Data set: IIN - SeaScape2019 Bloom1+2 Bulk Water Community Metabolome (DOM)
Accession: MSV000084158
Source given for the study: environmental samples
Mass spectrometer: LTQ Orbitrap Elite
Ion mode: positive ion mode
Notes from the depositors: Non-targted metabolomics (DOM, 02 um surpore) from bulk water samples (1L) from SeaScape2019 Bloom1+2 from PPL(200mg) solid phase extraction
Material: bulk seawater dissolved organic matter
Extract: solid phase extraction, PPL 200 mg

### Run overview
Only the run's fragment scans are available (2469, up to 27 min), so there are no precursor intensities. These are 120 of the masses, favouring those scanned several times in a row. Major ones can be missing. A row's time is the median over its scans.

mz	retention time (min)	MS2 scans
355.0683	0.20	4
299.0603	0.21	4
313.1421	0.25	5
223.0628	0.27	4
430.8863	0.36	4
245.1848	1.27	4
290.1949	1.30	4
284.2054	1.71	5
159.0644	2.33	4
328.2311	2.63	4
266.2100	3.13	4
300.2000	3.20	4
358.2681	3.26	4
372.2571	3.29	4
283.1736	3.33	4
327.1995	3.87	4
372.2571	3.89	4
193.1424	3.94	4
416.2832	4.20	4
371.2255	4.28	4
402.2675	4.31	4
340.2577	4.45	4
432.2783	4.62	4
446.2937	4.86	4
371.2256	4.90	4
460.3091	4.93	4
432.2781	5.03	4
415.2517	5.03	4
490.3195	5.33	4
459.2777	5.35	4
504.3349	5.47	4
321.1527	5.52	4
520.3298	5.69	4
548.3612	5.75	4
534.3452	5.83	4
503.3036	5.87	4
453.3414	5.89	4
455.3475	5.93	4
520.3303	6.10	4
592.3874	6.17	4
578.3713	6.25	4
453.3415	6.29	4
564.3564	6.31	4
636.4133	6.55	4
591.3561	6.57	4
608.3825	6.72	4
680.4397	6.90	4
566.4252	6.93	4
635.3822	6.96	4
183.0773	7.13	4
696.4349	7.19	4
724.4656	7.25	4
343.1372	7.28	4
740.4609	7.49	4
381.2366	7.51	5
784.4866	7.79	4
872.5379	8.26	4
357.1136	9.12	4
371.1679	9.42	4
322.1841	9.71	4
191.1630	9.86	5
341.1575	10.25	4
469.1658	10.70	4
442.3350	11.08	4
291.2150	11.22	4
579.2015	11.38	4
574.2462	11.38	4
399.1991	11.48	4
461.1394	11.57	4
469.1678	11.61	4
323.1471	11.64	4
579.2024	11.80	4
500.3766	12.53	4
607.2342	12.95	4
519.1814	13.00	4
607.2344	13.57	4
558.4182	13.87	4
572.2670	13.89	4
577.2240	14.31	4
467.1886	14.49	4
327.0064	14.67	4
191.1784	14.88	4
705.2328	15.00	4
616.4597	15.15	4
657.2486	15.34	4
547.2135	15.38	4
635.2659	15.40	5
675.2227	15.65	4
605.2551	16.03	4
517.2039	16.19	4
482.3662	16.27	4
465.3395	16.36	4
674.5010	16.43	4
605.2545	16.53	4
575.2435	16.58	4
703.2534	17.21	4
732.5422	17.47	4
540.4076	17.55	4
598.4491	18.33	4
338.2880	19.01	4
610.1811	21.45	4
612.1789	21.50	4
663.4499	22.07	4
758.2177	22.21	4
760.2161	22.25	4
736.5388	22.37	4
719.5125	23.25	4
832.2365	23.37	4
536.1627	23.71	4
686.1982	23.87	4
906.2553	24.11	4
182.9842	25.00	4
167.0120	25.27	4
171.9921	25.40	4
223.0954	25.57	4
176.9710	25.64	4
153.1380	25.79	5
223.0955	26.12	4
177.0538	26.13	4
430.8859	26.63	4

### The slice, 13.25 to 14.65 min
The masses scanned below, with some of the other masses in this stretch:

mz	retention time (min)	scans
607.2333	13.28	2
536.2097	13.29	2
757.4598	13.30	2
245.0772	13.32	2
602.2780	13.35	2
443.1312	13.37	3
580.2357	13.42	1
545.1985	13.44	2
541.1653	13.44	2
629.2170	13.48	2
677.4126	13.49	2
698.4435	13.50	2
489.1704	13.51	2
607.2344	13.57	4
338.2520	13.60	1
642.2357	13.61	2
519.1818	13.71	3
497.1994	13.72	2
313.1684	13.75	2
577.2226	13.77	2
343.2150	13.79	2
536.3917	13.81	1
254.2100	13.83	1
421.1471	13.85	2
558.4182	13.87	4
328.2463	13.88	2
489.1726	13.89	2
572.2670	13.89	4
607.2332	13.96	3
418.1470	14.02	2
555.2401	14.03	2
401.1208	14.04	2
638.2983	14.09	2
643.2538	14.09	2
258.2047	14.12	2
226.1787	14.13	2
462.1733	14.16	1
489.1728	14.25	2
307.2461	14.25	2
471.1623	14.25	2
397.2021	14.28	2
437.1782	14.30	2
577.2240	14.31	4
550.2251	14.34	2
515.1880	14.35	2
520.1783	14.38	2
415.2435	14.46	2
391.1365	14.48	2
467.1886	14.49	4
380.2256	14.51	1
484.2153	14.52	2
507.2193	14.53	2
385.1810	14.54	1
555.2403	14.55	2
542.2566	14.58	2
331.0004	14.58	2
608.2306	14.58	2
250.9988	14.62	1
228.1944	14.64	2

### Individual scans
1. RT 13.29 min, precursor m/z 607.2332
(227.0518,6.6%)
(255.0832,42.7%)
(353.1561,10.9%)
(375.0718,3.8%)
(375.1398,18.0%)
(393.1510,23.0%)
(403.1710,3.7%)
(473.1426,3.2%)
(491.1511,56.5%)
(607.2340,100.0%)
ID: C28H40NaO13+; most likely C28H40O13 as [M+Na]+. No structure assigned.
Peak formulas, by exact mass:
  227.0518 C8H12NaO6+
  255.0832 C10H16NaO6+
  353.1561 C16H26NaO7+
  375.1398 C18H24NaO7+
  393.1510 C18H26NaO8+
  403.1710 C20H28NaO7+
  491.1511 C22H28NaO11+
  607.2340 precursor

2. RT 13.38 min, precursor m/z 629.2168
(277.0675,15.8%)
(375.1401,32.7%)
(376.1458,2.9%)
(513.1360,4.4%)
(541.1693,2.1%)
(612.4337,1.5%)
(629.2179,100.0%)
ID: C30H38NaO13+; most likely C30H38O13 as [M+Na]+. No structure assigned.
Peak formulas, by exact mass:
  277.0675 C12H14NaO6+
  375.1401 C18H24NaO7+
  513.1360 C24H26NaO11+
  541.1693 C28H29O11+
  629.2179 precursor

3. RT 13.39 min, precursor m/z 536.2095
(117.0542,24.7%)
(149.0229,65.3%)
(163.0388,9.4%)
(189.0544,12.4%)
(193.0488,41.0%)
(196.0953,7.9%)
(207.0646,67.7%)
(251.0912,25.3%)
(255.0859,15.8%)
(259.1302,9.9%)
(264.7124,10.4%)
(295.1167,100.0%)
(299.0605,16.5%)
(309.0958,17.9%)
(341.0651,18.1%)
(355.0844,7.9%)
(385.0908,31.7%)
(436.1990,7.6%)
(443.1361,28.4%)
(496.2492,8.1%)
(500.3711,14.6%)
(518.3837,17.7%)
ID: C26H34NO11+; most likely C26H30O11 as [M+NH4]+. No structure assigned.
Peak formulas, by exact mass:
  117.0542 C5H9O3+
  149.0229 C8H5O3+
  163.0388 C9H7O3+
  189.0544 C11H9O3+
  193.0488 C10H9O4+
  196.0953 C10H14NO3+
  207.0646 C11H11O4+
  251.0912 C13H15O5+
  255.0859 C12H15O6+
  295.1167 C15H19O6+
  299.0605 C9H15O11+
  309.0958 C15H17O7+

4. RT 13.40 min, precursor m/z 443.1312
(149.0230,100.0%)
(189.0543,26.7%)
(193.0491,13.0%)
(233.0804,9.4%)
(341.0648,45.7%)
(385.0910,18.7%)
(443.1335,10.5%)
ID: Ion formula probably C23H23O9+.
Peak formulas, by exact mass:
  149.0230 C8H5O3+
  189.0543 C11H9O3+
  193.0491 C10H9O4+
  233.0804 C13H13O4+
  341.0648 C18H13O7+
  385.0910 C20H17O8+ (C3H6O lost)
  443.1335 precursor

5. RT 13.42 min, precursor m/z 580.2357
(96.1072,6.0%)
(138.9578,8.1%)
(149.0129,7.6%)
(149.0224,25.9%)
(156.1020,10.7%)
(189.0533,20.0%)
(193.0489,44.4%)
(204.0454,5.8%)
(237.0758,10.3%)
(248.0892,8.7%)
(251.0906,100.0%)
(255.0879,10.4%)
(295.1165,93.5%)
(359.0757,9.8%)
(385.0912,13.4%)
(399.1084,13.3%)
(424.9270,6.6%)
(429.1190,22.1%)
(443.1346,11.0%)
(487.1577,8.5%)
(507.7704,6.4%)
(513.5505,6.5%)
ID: C28H38NO12+; most likely C28H34O12 as [M+NH4]+. No structure assigned.
Peak formulas, by exact mass:
  149.0224 C8H5O3+
  156.1020 C8H14NO2+
  189.0533 C11H9O3+
  193.0489 C10H9O4+
  237.0758 C12H13O5+
  251.0906 C13H15O5+
  255.0879 C15H13NO3+•
  295.1165 C15H19O6+
  359.0757 C18H15O8+
  487.1577 C25H27O10+

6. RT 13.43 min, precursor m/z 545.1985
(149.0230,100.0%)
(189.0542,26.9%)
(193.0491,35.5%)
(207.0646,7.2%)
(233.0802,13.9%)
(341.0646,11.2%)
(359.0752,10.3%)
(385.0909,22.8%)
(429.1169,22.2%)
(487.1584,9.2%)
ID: Comes out with scan 5, and together they fit one molecule, C28H34O12, as [M+NH4]+ there and [M+H-H2O]+ here. That would make the ion C28H33O11+.
Peak formulas, by exact mass:
  149.0230 C8H5O3+
  189.0542 C11H9O3+
  193.0491 C10H9O4+
  207.0646 C11H11O4+
  233.0802 C13H13O4+
  341.0646 C18H13O7+
  359.0752 C18H15O8+
  385.0909 C20H17O8+
  429.1169 C22H21O9+
  487.1584 C25H27O10+ (C3H6O lost)

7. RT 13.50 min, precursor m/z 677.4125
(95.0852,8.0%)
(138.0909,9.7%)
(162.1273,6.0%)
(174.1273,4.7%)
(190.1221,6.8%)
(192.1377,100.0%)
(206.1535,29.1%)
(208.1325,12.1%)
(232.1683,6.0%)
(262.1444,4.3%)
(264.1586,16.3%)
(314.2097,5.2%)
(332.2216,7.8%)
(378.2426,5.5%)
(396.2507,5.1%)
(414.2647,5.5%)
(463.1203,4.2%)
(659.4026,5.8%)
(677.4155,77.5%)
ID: Small ions: 162.1273 C11H16N+, 138.0909 C8H12NO+, 95.0852 C7H11+. Ranked ion formulas (unconfirmed): C40H57N2O7+, score 0.33. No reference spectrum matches.

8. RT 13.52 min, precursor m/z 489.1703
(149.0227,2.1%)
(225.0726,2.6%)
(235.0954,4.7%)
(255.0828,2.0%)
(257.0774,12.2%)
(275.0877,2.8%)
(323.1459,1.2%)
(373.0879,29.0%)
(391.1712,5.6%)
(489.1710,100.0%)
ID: C23H30NaO10+; most likely C23H30O10 as [M+Na]+. No structure assigned.
Peak formulas, by exact mass:
  149.0227 C8H5O3+
  225.0726 C9H14NaO5+
  235.0954 C13H15O4+
  255.0828 C10H16NaO6+
  257.0774 C13H14NaO4+
  275.0877 C13H16NaO5+
  323.1459 C15H24NaO6+
  373.0879 C17H18NaO8+
  391.1712 C19H28NaO7+ (C4H2O3 lost)
  489.1710 precursor

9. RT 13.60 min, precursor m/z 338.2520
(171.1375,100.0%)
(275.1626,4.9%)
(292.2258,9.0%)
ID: C16H36NO6+; most likely C16H32O6 as [M+NH4]+. No structure assigned. Class: Fatty Acyls.
Candidates for C16H32O6 [M+NH4]+, with the chance of each:
  2-[2-[2-(2-hydroxyethoxy)ethoxy]ethoxy]ethyl octanoate, CCCCCCCC(=O)OCCOCCOCCOCCO: 0.15
  none of these: 0.85
Peak formulas, by exact mass:
  171.1375 C10H19O2+

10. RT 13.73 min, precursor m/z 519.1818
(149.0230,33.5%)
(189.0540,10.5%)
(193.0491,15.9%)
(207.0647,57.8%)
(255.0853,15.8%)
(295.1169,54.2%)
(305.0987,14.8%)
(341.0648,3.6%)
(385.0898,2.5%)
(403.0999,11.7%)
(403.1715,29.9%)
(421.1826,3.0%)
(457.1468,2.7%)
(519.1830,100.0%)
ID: The ion is C24H32NaO11+. This ion alone may not settle the call.
Peak formulas, by exact mass:
  149.0230 C8H5O3+
  189.0540 C11H9O3+
  193.0491 C10H9O4+
  207.0647 C11H11O4+
  255.0853 C12H15O6+
  295.1169 C15H19O6+
  305.0987 C14H18NaO6+
  385.0898 C18H18NaO8+
  403.0999 C18H20NaO9+
  403.1715 C20H28NaO7+
  519.1830 precursor

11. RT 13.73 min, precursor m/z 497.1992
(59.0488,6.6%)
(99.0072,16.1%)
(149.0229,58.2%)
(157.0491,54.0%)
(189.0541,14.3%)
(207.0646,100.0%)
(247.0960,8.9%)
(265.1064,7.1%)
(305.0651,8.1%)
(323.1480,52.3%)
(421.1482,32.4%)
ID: The ion is C24H33O11+.
Peak formulas, by exact mass:
  59.0488 C3H7O+
  99.0072 C4H3O3+
  149.0229 C8H5O3+
  157.0491 C7H9O4+
  189.0541 C11H9O3+
  207.0646 C11H11O4+
  247.0960 C14H15O4+
  265.1064 C14H17O5+
  305.0651 C15H13O7+
  323.1480 C17H23O6+
  421.1482 C21H25O9+ (C3H8O2 lost)

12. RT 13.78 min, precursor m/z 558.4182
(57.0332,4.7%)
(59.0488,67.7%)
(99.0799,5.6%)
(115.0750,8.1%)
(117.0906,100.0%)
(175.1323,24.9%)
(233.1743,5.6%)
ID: C27H56O10, seen as [M+NH4]+; assigned to PPG (9), CC(O)COC(C)COC(C)COC(C)COC(C)COC(C)COC(C)COC(C)COC(C)CO. Class: Organooxygen compounds.
Candidates for C27H56O10 [M+NH4]+, with the chance of each:
  PPG (9), CC(O)COC(C)COC(C)COC(C)COC(C)COC(C)COC(C)COC(C)COC(C)CO: 0.95
  none of these: 0.05
Peak formulas, by exact mass:
  57.0332 C3H5O+
  59.0488 C3H7O+
  99.0799 C6H11O+
  115.0750 C6H11O2+
  117.0906 C6H13O2+
  175.1323 C9H19O3+
  233.1743 C12H25O4+

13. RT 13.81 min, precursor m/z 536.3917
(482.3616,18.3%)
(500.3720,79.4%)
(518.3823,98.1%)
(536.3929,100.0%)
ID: The ion is C31H54NO6+.
Peak formulas, by exact mass:
  482.3616 C31H48NO3+ (3 H2O lost)
  500.3720 C31H50NO4+ (2 H2O lost)
  518.3823 C31H52NO5+ (H2O lost)
  536.3929 precursor

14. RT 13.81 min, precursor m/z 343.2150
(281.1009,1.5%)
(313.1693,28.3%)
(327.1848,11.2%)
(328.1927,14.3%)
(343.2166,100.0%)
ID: The ion is C24H27N2+.
Peak formulas, by exact mass:
  313.1693 C22H21N2+ (C2H6 lost)
  327.1848 C23H23N2+ (CH4 lost)
  328.1927 C23H24N2+•
  343.2166 precursor

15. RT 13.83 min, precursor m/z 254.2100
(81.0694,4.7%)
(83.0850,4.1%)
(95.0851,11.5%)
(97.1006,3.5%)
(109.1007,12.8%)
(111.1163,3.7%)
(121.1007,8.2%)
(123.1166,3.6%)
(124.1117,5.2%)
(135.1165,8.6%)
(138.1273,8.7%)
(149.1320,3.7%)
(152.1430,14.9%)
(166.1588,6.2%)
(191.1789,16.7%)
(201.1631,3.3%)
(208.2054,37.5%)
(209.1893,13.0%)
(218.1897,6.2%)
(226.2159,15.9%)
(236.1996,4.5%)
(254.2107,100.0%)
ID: The ion is C15H28NO2+.
Peak formulas, by exact mass:
  81.0694 C6H9+
  83.0850 C6H11+
  95.0851 C7H11+
  97.1006 C7H13+
  109.1007 C8H13+
  111.1163 C8H15+
  121.1007 C9H13+
  123.1166 C9H15+
  124.1117 C8H14N+
  135.1165 C10H15+
  138.1273 C9H16N+
  149.1320 C11H17+
  152.1430 C10H18N+
  166.1588 C11H20N+ (C4H8O2 lost)
  191.1789 C14H23+ (CH5NO2 lost)
  201.1631 C15H21+ (2 H2O + NH3 lost)
  208.2054 C14H26N+ (CH2O2 lost)
  209.1893 C14H25O+ (CH3NO lost)
  218.1897 C15H24N+ (2 H2O lost)
  226.2159 C14H28NO+ (CO lost)
  236.1996 C15H26NO+ (H2O lost)
  254.2107 precursor

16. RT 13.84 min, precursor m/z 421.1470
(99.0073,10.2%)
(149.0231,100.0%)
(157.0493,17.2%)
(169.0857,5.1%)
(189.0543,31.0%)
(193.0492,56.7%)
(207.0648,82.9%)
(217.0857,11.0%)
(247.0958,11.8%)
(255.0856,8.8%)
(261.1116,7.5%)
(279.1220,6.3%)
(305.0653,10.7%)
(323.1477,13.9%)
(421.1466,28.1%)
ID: The ion is C21H25O9+.
Peak formulas, by exact mass:
  99.0073 C4H3O3+
  149.0231 C8H5O3+
  157.0493 C7H9O4+
  169.0857 C9H13O3+
  189.0543 C11H9O3+
  193.0492 C10H9O4+
  207.0648 C11H11O4+
  217.0857 C13H13O3+
  247.0958 C14H15O4+
  255.0856 C12H15O6+
  261.1116 C15H17O4+
  279.1220 C15H19O5+
  305.0653 C15H13O7+
  323.1477 C17H23O6+ (C4H2O3 lost)
  421.1466 precursor

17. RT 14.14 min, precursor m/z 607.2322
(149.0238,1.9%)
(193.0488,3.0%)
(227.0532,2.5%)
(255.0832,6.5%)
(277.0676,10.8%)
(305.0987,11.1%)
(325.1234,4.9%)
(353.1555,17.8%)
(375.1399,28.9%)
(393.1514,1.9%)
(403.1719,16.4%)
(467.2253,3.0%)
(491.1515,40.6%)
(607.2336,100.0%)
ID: C28H40NaO13+; most likely C28H40O13 as [M+Na]+. No structure assigned.
Peak formulas, by exact mass:
  193.0488 C10H9O4+
  227.0532 C10H11O6+
  255.0832 C10H16NaO6+
  277.0676 C12H14NaO6+
  305.0987 C14H18NaO6+
  325.1234 C14H22NaO7+
  353.1555 C16H26NaO7+
  375.1399 C18H24NaO7+
  403.1719 C20H28NaO7+
  491.1515 C22H28NaO11+
  607.2336 precursor

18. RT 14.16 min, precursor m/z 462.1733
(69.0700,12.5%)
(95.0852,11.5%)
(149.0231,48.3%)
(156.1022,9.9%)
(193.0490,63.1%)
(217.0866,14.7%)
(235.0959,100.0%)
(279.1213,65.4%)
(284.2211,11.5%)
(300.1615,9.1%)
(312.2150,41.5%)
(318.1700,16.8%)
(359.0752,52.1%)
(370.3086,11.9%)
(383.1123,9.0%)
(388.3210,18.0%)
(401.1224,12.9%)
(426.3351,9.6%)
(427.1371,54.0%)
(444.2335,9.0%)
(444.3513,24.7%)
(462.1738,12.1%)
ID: C23H28NO9+; most likely C23H24O9 as [M+NH4]+. No structure assigned.
Peak formulas, by exact mass:
  69.0700 C5H9+
  95.0852 C7H11+
  149.0231 C8H5O3+
  156.1022 C8H14NO2+
  193.0490 C10H9O4+
  235.0959 C13H15O4+
  279.1213 C15H19O5+
  318.1700 C18H24NO4+
  359.0752 C18H15O8+
  383.1123 C21H19O7+
  401.1224 C21H21O8+ (C2H7NO lost)
  427.1371 C23H23O8+ (H2O + NH3 lost)
  462.1738 precursor

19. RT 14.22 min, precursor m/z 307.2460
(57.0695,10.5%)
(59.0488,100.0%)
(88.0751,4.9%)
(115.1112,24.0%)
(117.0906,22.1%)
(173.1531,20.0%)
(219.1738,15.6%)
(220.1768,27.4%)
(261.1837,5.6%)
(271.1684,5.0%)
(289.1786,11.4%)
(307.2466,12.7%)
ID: C16H35O5+; most likely C16H34O5 as [M+H]+. No structure assigned. Class: Organooxygen compounds.
Candidates for C16H34O5 [M+H]+, with the chance of each:
  3-[3-[3-(3-butoxypropoxy)propoxy]propoxy]propan-1-ol, CCCCOCCCOCCCOCCCOCCCO: 0.22
  CCCCOCC(C)OCC(C)OCC(C)OCC(C)O: 0.13
  none of these: 0.65
Peak formulas, by exact mass:
  57.0695 C4H9+
  59.0488 C3H7O+
  115.1112 C7H15O+
  117.0906 C6H13O2+
  173.1531 C10H21O2+
  219.1738 C15H23O+
  307.2466 precursor

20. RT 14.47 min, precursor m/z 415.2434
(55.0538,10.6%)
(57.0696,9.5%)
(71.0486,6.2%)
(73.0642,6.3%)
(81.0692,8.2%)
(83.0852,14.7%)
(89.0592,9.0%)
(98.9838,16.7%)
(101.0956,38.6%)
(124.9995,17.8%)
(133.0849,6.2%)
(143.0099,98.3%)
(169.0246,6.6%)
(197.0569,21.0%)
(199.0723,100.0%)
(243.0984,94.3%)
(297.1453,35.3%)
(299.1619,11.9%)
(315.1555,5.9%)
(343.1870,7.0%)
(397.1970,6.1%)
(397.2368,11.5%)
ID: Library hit: CCCCOCCOP(=O)(OCCOCCCC)OCCOCCC(C)O; C18H39O8P; [M+H]+.
Peak formulas, by exact mass:
  55.0538 C4H7+
  57.0696 C4H9+
  71.0486 C4H7O+
  73.0642 C4H9O+
  81.0692 C6H9+
  83.0852 C6H11+
  89.0592 C4H9O2+
  98.9838 H4O4P+
  101.0956 C6H13O+
  124.9995 C2H6O4P+
  143.0099 C2H8O5P+
  169.0246 C4H10O5P+
  197.0569 C6H14O5P+
  199.0723 C6H16O5P+
  243.0984 C8H20O6P+
  297.1453 C12H26O6P+
  299.1619 C12H28O6P+
  315.1555 C12H28O7P+
  343.1870 C14H32O7P+ (C4H8O lost)

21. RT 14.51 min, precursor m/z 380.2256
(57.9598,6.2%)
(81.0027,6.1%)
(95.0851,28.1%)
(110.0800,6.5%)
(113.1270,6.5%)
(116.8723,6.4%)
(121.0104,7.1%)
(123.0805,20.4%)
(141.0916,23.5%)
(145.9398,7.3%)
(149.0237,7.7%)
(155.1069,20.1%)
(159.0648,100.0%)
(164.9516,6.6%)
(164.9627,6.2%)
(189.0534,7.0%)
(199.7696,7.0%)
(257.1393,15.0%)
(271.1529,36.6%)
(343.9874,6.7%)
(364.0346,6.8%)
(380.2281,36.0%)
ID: C17H34NO8+; most likely C17H30O8 as [M+NH4]+. No structure assigned. This ion alone may not settle the call.
Peak formulas, by exact mass:
  95.0851 C7H11+
  123.0805 C8H11O+
  149.0237 C8H5O3+
  155.1069 C9H15O2+
  159.0648 C7H11O4+
  189.0534 C11H9O3+
  271.1529 C14H23O5+
  380.2281 precursor

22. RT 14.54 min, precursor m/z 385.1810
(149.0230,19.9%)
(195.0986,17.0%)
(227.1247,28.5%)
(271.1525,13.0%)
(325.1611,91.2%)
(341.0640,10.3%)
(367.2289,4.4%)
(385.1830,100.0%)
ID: Comes out with scan 21, and together they fit one molecule, C17H30O8, as [M+NH4]+ there and [M+Na]+ here. The ion is then C17H30NaO8+.
Peak formulas, by exact mass:
  149.0230 C8H5O3+
  195.0986 C9H16NaO3+
  227.1247 C10H20NaO4+
  271.1525 C14H23O5+
  325.1611 C15H26NaO6+ (C2H4O2 lost)
  385.1830 precursor

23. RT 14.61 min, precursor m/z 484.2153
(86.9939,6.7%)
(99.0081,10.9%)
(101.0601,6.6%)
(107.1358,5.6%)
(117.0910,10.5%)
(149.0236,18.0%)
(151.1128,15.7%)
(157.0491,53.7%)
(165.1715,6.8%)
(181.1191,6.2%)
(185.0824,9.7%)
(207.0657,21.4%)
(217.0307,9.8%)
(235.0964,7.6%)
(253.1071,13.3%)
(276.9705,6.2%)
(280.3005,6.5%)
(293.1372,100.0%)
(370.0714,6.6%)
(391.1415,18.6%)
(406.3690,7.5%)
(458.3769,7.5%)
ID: C23H34NO10+; most likely C23H30O10 as [M+NH4]+. No structure assigned.
Peak formulas, by exact mass:
  99.0081 C4H3O3+
  101.0601 C5H9O2+
  117.0910 C6H13O2+
  149.0236 C8H5O3+
  157.0491 C7H9O4+
  235.0964 C13H15O4+
  253.1071 C13H17O5+
  293.1372 C16H21O5+

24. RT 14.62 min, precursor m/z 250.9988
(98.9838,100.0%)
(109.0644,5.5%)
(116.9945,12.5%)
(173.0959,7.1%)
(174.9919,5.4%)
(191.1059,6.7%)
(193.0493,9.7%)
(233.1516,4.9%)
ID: C6H14Cl2O4P+; most likely C6H13Cl2O4P as [M+H]+. No structure assigned. Class: Organic phosphoric acids and derivatives.
Candidates for C6H13Cl2O4P [M+H]+, with the chance of each:
  Bis-(1-chloro-2-propyl) phosphate, CC(CCl)OP(=O)(O)OC(C)CCl: 0.46
  none of these: 0.54

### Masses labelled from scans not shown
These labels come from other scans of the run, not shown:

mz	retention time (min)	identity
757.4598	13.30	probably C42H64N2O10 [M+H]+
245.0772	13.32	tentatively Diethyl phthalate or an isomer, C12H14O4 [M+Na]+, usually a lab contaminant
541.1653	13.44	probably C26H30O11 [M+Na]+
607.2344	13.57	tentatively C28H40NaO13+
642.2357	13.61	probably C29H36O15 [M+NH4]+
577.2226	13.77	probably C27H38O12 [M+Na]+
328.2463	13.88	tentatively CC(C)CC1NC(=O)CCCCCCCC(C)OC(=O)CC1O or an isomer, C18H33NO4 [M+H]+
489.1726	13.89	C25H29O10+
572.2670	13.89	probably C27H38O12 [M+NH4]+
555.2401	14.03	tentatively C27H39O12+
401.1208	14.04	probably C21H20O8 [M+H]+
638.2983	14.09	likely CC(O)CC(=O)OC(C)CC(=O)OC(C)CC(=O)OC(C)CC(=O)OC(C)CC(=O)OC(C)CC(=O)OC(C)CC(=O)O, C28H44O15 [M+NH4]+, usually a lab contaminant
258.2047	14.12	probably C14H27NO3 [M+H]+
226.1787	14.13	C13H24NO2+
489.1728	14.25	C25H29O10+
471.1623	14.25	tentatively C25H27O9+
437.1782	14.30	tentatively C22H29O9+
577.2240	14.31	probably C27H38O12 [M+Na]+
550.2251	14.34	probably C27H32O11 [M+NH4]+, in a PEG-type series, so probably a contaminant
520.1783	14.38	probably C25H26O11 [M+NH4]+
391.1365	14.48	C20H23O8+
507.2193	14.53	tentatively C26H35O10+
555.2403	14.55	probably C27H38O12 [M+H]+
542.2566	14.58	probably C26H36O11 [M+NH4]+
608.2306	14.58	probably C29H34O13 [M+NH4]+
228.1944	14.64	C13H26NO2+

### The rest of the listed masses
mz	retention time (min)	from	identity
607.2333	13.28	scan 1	probably C28H40O13 [M+Na]+
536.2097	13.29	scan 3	probably C26H30O11 [M+NH4]+
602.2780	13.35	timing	probably [M+NH4]+ of the molecule that gives 607.2333 (C28H40O13)
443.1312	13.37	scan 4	tentatively C23H23O9+
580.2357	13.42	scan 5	probably C28H34O12 [M+NH4]+
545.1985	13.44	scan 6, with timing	probably [M+H-H2O]+ of the molecule that gives 580.2357 (C28H34O12)
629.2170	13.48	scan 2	probably C30H38O13 [M+Na]+
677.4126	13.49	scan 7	unlabelled
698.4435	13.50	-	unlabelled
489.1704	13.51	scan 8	probably C23H30O10 [M+Na]+
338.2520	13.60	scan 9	probably C16H32O6 [M+NH4]+
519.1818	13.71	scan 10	probably C24H32NaO11+
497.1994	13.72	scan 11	C24H33O11+
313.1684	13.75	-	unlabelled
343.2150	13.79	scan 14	C24H27N2+
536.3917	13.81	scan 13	C31H54NO6+
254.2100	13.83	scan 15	C15H28NO2+
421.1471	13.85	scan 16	C21H25O9+
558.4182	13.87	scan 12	PPG (9), C27H56O10 [M+NH4]+, usually a lab contaminant
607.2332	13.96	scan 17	probably C28H40O13 [M+Na]+
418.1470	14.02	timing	probably [M+NH4]+ of the molecule that gives 401.1208 (C21H20O8)
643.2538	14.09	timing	probably [M+Na]+ of the molecule that gives 638.2983 (C28H44O15), usually a lab contaminant
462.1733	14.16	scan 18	probably C23H24O9 [M+NH4]+, in a PEG-type series, so probably a contaminant
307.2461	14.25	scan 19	probably C16H34O5 [M+H]+
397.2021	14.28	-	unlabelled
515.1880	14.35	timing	probably [M+H-H2O]+ of the molecule that gives 550.2251 (C27H32O11), in a PEG-type series, so probably a contaminant
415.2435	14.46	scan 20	putatively CCCCOCCOP(=O)(OCCOCCCC)OCCOCCC(C)O, C18H39O8P [M+H]+, usually a lab contaminant
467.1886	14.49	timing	probably [M+H]+ of the molecule that gives 484.2153 (C23H30O10)
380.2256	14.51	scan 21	probably C17H30O8 [M+NH4]+
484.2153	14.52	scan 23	probably C23H30O10 [M+NH4]+
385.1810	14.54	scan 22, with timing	probably [M+Na]+ of the molecule that gives 380.2256 (C17H30O8)
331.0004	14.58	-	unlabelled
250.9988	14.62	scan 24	probably C6H13Cl2O4P [M+H]+

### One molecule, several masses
- At 13.28 min, 2 masses probably come from one molecule, C28H40O13: 607.2333 [M+Na]+ and 602.2780 [M+NH4]+.
- At 13.42 min, 2 masses probably come from one molecule, C28H34O12: 580.2357 [M+NH4]+ and 545.1985 [M+H-H2O]+.
- At 14.04 min, 2 masses probably come from one molecule, C21H20O8: 401.1208 [M+H]+ and 418.1470 [M+NH4]+.
- At 14.09 min, 2 masses probably come from one molecule, likely CC(O)CC(=O)OC(C)CC(=O)OC(C)CC(=O)OC(C)CC(=O)OC(C)CC(=O)OC(C)CC(=O)OC(C)CC(=O)O (C28H44O15), usually a lab contaminant: 638.2983 [M+NH4]+ and 643.2538 [M+Na]+.
- At 14.34 min, 2 masses probably come from one molecule, C27H32O11, in a PEG-type series, so probably a contaminant: 550.2251 [M+NH4]+ and 515.1880 [M+H-H2O]+.
- At 14.51 min, 2 masses probably come from one molecule, C17H30O8: 380.2256 [M+NH4]+ and 385.1810 [M+Na]+.
- At 14.52 min, 2 masses probably come from one molecule, C23H30O10: 484.2153 [M+NH4]+ and 467.1886 [M+H]+.